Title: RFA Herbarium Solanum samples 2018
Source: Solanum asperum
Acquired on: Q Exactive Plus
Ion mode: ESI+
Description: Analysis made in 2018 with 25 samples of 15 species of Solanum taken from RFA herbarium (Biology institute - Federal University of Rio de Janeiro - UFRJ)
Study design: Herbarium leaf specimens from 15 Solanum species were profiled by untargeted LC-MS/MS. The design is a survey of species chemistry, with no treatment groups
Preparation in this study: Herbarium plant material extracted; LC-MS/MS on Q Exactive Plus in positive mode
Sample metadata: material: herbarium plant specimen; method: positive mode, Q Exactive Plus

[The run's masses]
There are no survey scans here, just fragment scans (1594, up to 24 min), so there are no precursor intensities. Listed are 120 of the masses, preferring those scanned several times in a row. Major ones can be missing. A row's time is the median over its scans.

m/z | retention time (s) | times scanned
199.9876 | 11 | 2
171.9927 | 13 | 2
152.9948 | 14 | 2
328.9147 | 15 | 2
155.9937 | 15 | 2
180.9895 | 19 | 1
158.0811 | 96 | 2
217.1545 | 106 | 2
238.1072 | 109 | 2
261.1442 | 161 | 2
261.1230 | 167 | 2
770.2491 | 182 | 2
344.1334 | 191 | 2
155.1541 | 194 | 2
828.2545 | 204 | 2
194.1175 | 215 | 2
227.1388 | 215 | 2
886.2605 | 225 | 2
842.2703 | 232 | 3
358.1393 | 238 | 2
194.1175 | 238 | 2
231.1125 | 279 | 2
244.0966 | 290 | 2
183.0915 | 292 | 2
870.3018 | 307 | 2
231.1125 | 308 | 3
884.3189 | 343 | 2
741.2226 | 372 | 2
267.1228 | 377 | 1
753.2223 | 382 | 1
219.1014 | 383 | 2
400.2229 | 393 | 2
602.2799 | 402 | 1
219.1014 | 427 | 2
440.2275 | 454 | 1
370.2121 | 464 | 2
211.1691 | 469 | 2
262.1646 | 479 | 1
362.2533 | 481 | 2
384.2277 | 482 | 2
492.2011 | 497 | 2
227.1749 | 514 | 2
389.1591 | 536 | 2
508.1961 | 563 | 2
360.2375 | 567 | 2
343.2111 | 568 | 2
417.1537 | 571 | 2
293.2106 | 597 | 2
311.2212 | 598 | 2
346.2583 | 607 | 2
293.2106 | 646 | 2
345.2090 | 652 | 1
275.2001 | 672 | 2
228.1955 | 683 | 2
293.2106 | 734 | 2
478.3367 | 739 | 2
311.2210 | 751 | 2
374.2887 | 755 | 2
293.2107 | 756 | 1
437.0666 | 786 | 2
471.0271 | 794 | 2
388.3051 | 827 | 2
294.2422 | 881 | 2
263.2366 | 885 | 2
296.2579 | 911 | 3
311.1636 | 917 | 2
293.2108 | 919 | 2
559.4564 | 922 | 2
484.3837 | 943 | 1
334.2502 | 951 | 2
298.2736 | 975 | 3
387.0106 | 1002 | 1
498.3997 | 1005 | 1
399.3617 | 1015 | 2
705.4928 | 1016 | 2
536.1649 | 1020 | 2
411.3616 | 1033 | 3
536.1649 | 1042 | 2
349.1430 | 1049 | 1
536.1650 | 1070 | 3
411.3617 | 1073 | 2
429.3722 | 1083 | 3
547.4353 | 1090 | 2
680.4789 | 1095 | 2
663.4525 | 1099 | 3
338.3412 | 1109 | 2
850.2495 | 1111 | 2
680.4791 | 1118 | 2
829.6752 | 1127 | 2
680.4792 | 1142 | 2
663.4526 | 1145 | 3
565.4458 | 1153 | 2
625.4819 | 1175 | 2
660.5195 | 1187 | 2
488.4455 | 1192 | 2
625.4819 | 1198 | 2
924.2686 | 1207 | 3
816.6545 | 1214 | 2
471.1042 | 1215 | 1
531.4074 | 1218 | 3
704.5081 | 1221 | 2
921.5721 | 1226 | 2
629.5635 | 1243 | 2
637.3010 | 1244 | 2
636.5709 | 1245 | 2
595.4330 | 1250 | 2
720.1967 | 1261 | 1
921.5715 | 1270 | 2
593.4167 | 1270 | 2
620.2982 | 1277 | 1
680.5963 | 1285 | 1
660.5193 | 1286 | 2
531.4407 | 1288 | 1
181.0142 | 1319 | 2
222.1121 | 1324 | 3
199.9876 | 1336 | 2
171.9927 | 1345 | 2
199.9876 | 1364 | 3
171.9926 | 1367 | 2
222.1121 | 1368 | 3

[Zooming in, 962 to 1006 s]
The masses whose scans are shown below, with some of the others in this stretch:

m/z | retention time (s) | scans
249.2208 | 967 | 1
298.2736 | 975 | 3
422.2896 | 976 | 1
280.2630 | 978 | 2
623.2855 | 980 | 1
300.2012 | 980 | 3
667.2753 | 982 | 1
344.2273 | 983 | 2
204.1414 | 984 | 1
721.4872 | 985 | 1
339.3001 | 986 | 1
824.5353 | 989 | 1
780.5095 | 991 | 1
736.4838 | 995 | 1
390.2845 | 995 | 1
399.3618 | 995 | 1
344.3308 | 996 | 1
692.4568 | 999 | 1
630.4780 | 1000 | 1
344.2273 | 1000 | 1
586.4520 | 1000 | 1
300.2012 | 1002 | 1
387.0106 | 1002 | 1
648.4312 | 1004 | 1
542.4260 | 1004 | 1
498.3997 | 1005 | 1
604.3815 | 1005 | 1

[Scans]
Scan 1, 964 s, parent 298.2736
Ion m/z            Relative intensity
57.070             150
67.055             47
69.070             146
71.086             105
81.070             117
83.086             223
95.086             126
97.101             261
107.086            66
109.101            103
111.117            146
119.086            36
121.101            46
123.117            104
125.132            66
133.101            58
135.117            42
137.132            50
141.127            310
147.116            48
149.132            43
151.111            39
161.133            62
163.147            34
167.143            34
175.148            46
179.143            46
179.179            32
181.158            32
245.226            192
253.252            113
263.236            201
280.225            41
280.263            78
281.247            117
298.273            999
The ion is C18H36NO2+.
Peak formulas, by exact mass:
  57.070 = C4H9+
  67.055 = C5H7+
  69.070 = C5H9+
  71.086 = C5H11+
  81.070 = C6H9+
  83.086 = C6H11+
  95.086 = C7H11+
  97.101 = C7H13+
  107.086 = C8H11+
  109.101 = C8H13+ loss of C10H23NO2
  111.117 = C8H15+ loss of C10H21NO2
  119.086 = C9H11+
  121.101 = C9H13+
  123.117 = C9H15+ loss of C9H21NO2
  125.132 = C9H17+ loss of C9H19NO2
  133.101 = C10H13+
  135.117 = C10H15+
  137.132 = C10H17+ loss of C8H19NO2
  141.127 = C9H17O+ loss of C9H19NO
  147.116 = C11H15+
  149.132 = C11H17+
  151.111 = C10H15O+
  161.133 = C12H17+
  163.147 = C12H19+
  167.143 = C11H19O+ loss of C7H17NO
  179.179 = C13H23+ loss of C5H13NO2
  181.158 = C12H21O+ loss of C6H15NO
  245.226 = C18H29+ loss of 2 H2O + NH3
  253.252 = C17H33O+ loss of CH3NO
  263.236 = C18H31O+ loss of H2O + NH3
  280.263 = C18H34NO+ loss of H2O
  281.247 = C18H33O2+ loss of NH3
  298.273 = C18H36NO2+ (precursor)

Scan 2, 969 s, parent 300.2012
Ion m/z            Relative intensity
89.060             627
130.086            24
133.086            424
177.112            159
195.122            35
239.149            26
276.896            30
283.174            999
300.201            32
[M+NH4]+ of C12H26O7: Hexaethylene glycol, OCCOCCOCCOCCOCCOCCO.
Peak formulas, by exact mass:
  89.060 = C4H9O2+ (piece *CCOCCO)
  133.086 = C6H13O3+ (piece *CCOCCOCCO)
  283.174 = C12H27O7+ loss of NH3
  300.201 = C12H30NO7+ (precursor)
Chance of each structure for C12H26O7 [M+NH4]+:
  0.93 Hexaethylene glycol, OCCOCCOCCOCCOCCOCCO
  0.07 none of these

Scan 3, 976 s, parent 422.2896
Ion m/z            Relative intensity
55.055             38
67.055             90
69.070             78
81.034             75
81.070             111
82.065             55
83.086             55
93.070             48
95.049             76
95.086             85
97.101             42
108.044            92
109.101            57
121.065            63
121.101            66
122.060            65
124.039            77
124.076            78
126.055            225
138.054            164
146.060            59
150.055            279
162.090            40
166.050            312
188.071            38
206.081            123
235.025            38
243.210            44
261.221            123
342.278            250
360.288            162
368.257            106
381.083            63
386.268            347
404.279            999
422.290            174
The ion is C24H40NO5+.
Peak formulas, by exact mass:
  67.055 = C5H7+
  69.070 = C5H9+
  81.034 = C5H5O+
  81.070 = C6H9+
  82.065 = C5H8N+
  83.086 = C6H11+
  93.070 = C7H9+
  95.049 = C6H7O+
  95.086 = C7H11+
  97.101 = C7H13+
  108.044 = C6H6NO+
  109.101 = C8H13+
  121.065 = C8H9O+
  121.101 = C9H13+
  122.060 = C7H8NO+
  124.039 = C6H6NO2+
  124.076 = C7H10NO+
  126.055 = C6H8NO2+
  138.054 = C7H8NO2+
  146.060 = C9H8NO+
  150.055 = C8H8NO2+
  166.050 = C8H8NO3+
  206.081 = C11H12NO3+
  243.210 = C18H27+ loss of C6H13NO5
  261.221 = C18H29O+ loss of C6H11NO4
  342.278 = C23H36NO+ loss of CH4O4
  386.268 = C24H36NO3+ loss of 2 H2O
  404.279 = C24H38NO4+ loss of H2O
  422.290 = C24H40NO5+ (precursor)

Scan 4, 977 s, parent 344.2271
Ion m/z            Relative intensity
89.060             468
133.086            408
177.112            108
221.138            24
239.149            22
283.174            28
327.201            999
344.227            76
[M+NH4]+ of C14H30O8: heptaethylene glycol, OCCOCCOCCOCCOCCOCCOCCO. Likely class: Organooxygen compounds.
Peak formulas, by exact mass:
  89.060 = C4H9O2+ (piece *CCOCCO)
  133.086 = C6H13O3+ (piece *CCOCCOCCO)
  177.112 = C8H17O4+ (piece *CCOCCOCCOCCO)
  327.201 = C14H31O8+ loss of NH3
  344.227 = C14H34NO8+ (precursor)
Chance of each structure for C14H30O8 [M+NH4]+:
  0.94 heptaethylene glycol, OCCOCCOCCOCCOCCOCCOCCO
  0.06 none of these

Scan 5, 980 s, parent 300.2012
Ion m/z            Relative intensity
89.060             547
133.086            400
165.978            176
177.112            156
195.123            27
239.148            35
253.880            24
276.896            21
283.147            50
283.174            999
[M+NH4]+ of C12H26O7: Hexaethylene glycol, OCCOCCOCCOCCOCCOCCO.
Peak formulas, by exact mass:
  89.060 = C4H9O2+ (piece *CCOCCO)
  133.086 = C6H13O3+ (piece *CCOCCOCCO)
  283.174 = C12H27O7+ loss of NH3
Chance of each structure for C12H26O7 [M+NH4]+:
  0.92 Hexaethylene glycol, OCCOCCOCCOCCOCCOCCO
  0.08 none of these

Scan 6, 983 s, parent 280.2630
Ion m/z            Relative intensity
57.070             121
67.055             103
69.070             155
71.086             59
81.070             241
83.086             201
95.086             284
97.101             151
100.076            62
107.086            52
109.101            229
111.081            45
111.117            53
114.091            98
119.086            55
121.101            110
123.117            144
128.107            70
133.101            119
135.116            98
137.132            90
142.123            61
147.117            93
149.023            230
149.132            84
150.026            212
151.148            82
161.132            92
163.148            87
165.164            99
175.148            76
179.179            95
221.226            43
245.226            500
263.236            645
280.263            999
The ion is C18H34NO+.
Peak formulas, by exact mass:
  57.070 = C4H9+
  67.055 = C5H7+
  69.070 = C5H9+
  71.086 = C5H11+
  81.070 = C6H9+ loss of C12H25NO
  83.086 = C6H11+ loss of C12H23NO
  95.086 = C7H11+ loss of C11H23NO
  97.101 = C7H13+ loss of C11H21NO
  100.076 = C5H10NO+ loss of C13H24
  107.086 = C8H11+ loss of C10H23NO
  109.101 = C8H13+ loss of C10H21NO
  111.081 = C7H11O+ loss of C11H23N
  111.117 = C8H15+ loss of C10H19NO
  114.091 = C6H12NO+ loss of C12H22
  119.086 = C9H11+
  121.101 = C9H13+ loss of C9H21NO
  123.117 = C9H15+ loss of C9H19NO
  128.107 = C7H14NO+ loss of C11H20
  133.101 = C10H13+
  135.116 = C10H15+ loss of C8H19NO
  137.132 = C10H17+ loss of C8H17NO
  142.123 = C8H16NO+ loss of C10H18
  147.117 = C11H15+
  149.132 = C11H17+ loss of C7H17NO
  151.148 = C11H19+ loss of C7H15NO
  163.148 = C12H19+ loss of C6H15NO
  165.164 = C12H21+ loss of C6H13NO
  179.179 = C13H23+ loss of C5H11NO
  221.226 = C16H29+ loss of C2H5NO
  245.226 = C18H29+ loss of H2O + NH3
  263.236 = C18H31O+ loss of NH3
  280.263 = C18H34NO+ (precursor)

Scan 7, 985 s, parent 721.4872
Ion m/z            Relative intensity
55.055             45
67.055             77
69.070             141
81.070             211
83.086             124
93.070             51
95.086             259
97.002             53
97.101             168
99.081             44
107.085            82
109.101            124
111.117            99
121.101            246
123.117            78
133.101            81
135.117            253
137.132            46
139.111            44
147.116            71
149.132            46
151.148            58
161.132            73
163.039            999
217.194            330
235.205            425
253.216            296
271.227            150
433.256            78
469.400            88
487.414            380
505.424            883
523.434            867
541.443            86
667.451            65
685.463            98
Ion C41H69O10+, likely [M+H]+ of C41H68O10; structure open.
Peak formulas, by exact mass:
  55.055 = C4H7+
  67.055 = C5H7+
  69.070 = C5H9+
  81.070 = C6H9+
  83.086 = C6H11+
  93.070 = C7H9+
  95.086 = C7H11+
  97.101 = C7H13+
  99.081 = C6H11O+
  107.085 = C8H11+
  109.101 = C8H13+
  111.117 = C8H15+
  121.101 = C9H13+
  123.117 = C9H15+
  133.101 = C10H13+
  135.117 = C10H15+
  137.132 = C10H17+
  139.111 = C9H15O+
  147.116 = C11H15+
  149.132 = C11H17+
  151.148 = C11H19+
  161.132 = C12H17+
  163.039 = C9H7O3+
  217.194 = C16H25+
  235.205 = C16H27O+
  253.216 = C16H29O2+
  271.227 = C16H31O3+
  487.414 = C32H55O3+
  505.424 = C32H57O4+
  523.434 = C32H59O5+ loss of C9H10O5

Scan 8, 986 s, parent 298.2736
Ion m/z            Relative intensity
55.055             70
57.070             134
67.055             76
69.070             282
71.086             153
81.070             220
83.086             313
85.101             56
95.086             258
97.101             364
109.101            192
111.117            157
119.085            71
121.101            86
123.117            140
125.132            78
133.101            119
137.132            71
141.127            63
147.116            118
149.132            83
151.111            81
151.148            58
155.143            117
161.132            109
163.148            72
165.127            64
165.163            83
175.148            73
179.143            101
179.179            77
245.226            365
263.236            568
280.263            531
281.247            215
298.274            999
The ion is C18H36NO2+. Likely class: Fatty Acyls.
Peak formulas, by exact mass:
  55.055 = C4H7+
  57.070 = C4H9+
  67.055 = C5H7+
  69.070 = C5H9+
  71.086 = C5H11+
  81.070 = C6H9+
  83.086 = C6H11+
  85.101 = C6H13+
  95.086 = C7H11+
  97.101 = C7H13+
  109.101 = C8H13+ loss of C10H23NO2
  111.117 = C8H15+ loss of C10H21NO2
  119.085 = C9H11+
  121.101 = C9H13+
  123.117 = C9H15+ loss of C9H21NO2
  125.132 = C9H17+ loss of C9H19NO2
  133.101 = C10H13+
  137.132 = C10H17+ loss of C8H19NO2
  141.127 = C9H17O+ loss of C9H19NO
  147.116 = C11H15+
  149.132 = C11H17+
  151.111 = C10H15O+
  151.148 = C11H19+ loss of C7H17NO2
  155.143 = C10H19O+ loss of C8H17NO
  161.132 = C12H17+
  163.148 = C12H19+
  165.163 = C12H21+ loss of C6H15NO2
  179.179 = C13H23+ loss of C5H13NO2
  245.226 = C18H29+ loss of 2 H2O + NH3
  263.236 = C18H31O+ loss of H2O + NH3
  280.263 = C18H34NO+ loss of H2O
  281.247 = C18H33O2+ loss of NH3
  298.274 = C18H36NO2+ (precursor)
Chance of each structure for C18H35NO2 [M+H]+:
  0.13 CCCCCCCCCC(=O)CCCCCCCC(N)=O (in silico)
  0.03 10-oxooctadecanamide, CCCCCCCCC(=O)CCCCCCCCC(N)=O
  0.84 none of these

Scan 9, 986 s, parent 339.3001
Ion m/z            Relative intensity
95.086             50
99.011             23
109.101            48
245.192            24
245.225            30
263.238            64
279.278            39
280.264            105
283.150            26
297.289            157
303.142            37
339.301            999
The ion is C20H39N2O2+.
Peak formulas, by exact mass:
  95.086 = C7H11+
  109.101 = C8H13+
  245.225 = C18H29+
  279.278 = C18H35N2+ loss of C2H4O2
  280.264 = C18H34NO+ loss of C2H5NO
  297.289 = C18H37N2O+ loss of C2H2O
  339.301 = C20H39N2O2+ (precursor)

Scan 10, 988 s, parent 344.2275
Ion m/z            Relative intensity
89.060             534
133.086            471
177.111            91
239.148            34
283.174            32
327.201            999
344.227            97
[M+NH4]+ of C14H30O8: heptaethylene glycol, OCCOCCOCCOCCOCCOCCOCCO.
Peak formulas, by exact mass:
  89.060 = C4H9O2+ (piece *CCOCCO)
  133.086 = C6H13O3+ (piece *CCOCCOCCO)
  177.111 = C8H17O4+ (piece *CCOCCOCCOCCO)
  327.201 = C14H31O8+ loss of NH3
  344.227 = C14H34NO8+ (precursor)
Chance of each structure for C14H30O8 [M+NH4]+:
  0.94 heptaethylene glycol, OCCOCCOCCOCCOCCOCCOCCO
  0.06 none of these

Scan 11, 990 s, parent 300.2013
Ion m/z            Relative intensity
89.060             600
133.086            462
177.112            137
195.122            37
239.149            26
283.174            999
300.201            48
[M+NH4]+ of C12H26O7: Hexaethylene glycol, OCCOCCOCCOCCOCCOCCO.
Peak formulas, by exact mass:
  89.060 = C4H9O2+ (piece *CCOCCO)
  133.086 = C6H13O3+ (piece *CCOCCOCCO)
  283.174 = C12H27O7+ loss of NH3
  300.201 = C12H30NO7+ (precursor)
Chance of each structure for C12H26O7 [M+NH4]+:
  0.94 Hexaethylene glycol, OCCOCCOCCOCCOCCOCCO
  0.06 none of these

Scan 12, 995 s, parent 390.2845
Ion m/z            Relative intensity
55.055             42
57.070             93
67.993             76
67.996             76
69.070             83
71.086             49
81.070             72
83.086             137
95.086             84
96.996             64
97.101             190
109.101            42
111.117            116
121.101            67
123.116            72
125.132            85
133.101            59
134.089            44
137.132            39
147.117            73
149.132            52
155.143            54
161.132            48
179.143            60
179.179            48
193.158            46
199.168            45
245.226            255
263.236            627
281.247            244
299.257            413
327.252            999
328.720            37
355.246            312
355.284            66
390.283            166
Ion C20H40NO6+, likely [M+NH4]+ of C20H36O6; structure open.
Peak formulas, by exact mass:
  55.055 = C4H7+
  57.070 = C4H9+
  69.070 = C5H9+
  71.086 = C5H11+
  81.070 = C6H9+
  83.086 = C6H11+
  95.086 = C7H11+
  97.101 = C7H13+
  109.101 = C8H13+
  111.117 = C8H15+
  121.101 = C9H13+
  123.116 = C9H15+
  125.132 = C9H17+
  133.101 = C10H13+
  147.117 = C11H15+
  149.132 = C11H17+
  155.143 = C10H19O+
  161.132 = C12H17+
  179.143 = C12H19O+
  179.179 = C13H23+
  193.158 = C13H21O+
  245.226 = C18H29+
  263.236 = C18H31O+
  281.247 = C18H33O2+ loss of C2H7NO4
  299.257 = C18H35O3+ loss of C2H5NO3
  327.252 = C19H35O4+ loss of CH5NO2
  390.283 = C20H40NO6+ (precursor)

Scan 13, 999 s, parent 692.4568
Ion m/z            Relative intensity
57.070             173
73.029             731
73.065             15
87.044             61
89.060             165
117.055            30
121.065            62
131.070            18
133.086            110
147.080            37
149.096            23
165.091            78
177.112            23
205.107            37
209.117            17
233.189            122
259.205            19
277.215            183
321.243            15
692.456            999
Ion C35H66NO12+, likely [M+NH4]+ of C35H62O12; structure open.
Peak formulas, by exact mass:
  57.070 = C4H9+
  73.029 = C3H5O2+
  87.044 = C4H7O2+
  89.060 = C4H9O2+
  117.055 = C5H9O3+
  121.065 = C8H9O+
  133.086 = C6H13O3+
  147.080 = C10H11O+
  165.091 = C10H13O2+
  205.107 = C9H17O5+
  233.189 = C16H25O+
  277.215 = C18H29O2+
  692.456 = C35H66NO12+ (precursor)
Chance of each structure for C35H62O12 [M+NH4]+:
  0.15 CC(C)(C)CC(C)(C)c1ccc(OCCOCCOCCOCCOCCOCCOCCOCCOCCOCCOC=O)cc1 (in silico)
  0.85 none of these

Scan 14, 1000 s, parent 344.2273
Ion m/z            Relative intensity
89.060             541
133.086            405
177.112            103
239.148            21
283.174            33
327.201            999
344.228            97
[M+NH4]+ of C14H30O8: heptaethylene glycol, OCCOCCOCCOCCOCCOCCOCCO.
Peak formulas, by exact mass:
  89.060 = C4H9O2+ (piece *CCOCCO)
  133.086 = C6H13O3+ (piece *CCOCCOCCO)
  177.112 = C8H17O4+ (piece *CCOCCOCCOCCO)
  327.201 = C14H31O8+ loss of NH3
  344.228 = C14H34NO8+ (precursor)
Chance of each structure for C14H30O8 [M+NH4]+:
  0.94 heptaethylene glycol, OCCOCCOCCOCCOCCOCCOCCO
  0.06 none of these

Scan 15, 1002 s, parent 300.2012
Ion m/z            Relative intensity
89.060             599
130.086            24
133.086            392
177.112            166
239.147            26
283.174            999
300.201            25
[M+NH4]+ of C12H26O7: Hexaethylene glycol, OCCOCCOCCOCCOCCOCCO. Likely class: Organooxygen compounds.
Peak formulas, by exact mass:
  89.060 = C4H9O2+ (piece *CCOCCO)
  133.086 = C6H13O3+ (piece *CCOCCOCCO)
  283.174 = C12H27O7+ loss of NH3
  300.201 = C12H30NO7+ (precursor)
Chance of each structure for C12H26O7 [M+NH4]+:
  0.94 Hexaethylene glycol, OCCOCCOCCOCCOCCOCCO
  0.06 none of these

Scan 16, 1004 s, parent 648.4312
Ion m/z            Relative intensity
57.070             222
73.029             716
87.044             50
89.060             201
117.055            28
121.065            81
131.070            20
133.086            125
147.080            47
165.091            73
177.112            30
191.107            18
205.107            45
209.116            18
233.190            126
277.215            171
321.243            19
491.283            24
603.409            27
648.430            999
Ion C33H62NO11+, likely [M+NH4]+ of C33H58O11; structure open.
Peak formulas, by exact mass:
  57.070 = C4H9+
  73.029 = C3H5O2+
  87.044 = C4H7O2+
  89.060 = C4H9O2+
  121.065 = C8H9O+
  133.086 = C6H13O3+
  147.080 = C10H11O+
  165.091 = C10H13O2+
  177.112 = C8H17O4+
  205.107 = C9H17O5+
  233.190 = C16H25O+
  277.215 = C18H29O2+
  648.430 = C33H62NO11+ (precursor)
Chance of each structure for C33H58O11 [M+NH4]+:
  0.16 CC(C)(C)CC(C)(C)c1ccc(OCCOCCOCCOCCOCCOCCOCCOCCOCCOC=O)cc1 (in silico)
  0.84 none of these

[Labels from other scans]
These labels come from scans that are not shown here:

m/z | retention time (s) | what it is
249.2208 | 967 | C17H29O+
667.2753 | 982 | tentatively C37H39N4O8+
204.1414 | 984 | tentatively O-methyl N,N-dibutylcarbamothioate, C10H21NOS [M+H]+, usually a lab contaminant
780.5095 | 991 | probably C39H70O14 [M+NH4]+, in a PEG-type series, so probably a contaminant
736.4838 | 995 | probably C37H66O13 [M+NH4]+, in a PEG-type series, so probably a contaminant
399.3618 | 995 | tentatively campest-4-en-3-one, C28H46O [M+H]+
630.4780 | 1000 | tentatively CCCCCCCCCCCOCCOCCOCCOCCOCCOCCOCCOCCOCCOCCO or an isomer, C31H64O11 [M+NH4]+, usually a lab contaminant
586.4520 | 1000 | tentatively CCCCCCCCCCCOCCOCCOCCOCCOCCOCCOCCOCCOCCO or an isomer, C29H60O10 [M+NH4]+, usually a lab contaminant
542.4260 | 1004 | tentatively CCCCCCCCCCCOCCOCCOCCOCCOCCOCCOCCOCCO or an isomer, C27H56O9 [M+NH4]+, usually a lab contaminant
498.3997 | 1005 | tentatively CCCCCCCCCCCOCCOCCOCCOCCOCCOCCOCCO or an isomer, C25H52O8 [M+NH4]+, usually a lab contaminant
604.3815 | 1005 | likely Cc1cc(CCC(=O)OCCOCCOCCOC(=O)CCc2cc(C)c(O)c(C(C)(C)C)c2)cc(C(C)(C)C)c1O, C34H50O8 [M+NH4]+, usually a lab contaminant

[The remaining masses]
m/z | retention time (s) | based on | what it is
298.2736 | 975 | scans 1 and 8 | C18H36NO2+
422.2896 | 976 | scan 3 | C24H40NO5+
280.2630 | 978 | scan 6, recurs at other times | C18H34NO+ (perhaps background, or a peak's tail)
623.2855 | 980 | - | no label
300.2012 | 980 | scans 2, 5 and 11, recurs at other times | Hexaethylene glycol, C12H26O7 [M+NH4]+, usually a lab contaminant (perhaps background, or a peak's tail)
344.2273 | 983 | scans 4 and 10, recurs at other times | heptaethylene glycol, C14H30O8 [M+NH4]+, usually a lab contaminant (perhaps background, or a peak's tail)
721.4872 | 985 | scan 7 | probably C41H68O10 [M+H]+
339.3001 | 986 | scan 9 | C20H39N2O2+
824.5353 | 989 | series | likely a PEG-type polymer or detergent, one of a series with steps of C2H4O
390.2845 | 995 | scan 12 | probably C20H36O6 [M+NH4]+
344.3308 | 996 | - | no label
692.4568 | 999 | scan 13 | probably C35H62O12 [M+NH4]+, in a PEG-type series, so probably a contaminant
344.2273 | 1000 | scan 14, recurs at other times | heptaethylene glycol, C14H30O8 [M+NH4]+, usually a lab contaminant (perhaps background, or a peak's tail)
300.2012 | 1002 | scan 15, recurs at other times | Hexaethylene glycol, C12H26O7 [M+NH4]+, usually a lab contaminant (perhaps background, or a peak's tail)
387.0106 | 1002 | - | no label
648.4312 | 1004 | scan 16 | probably C33H58O11 [M+NH4]+, in a PEG-type series, so probably a contaminant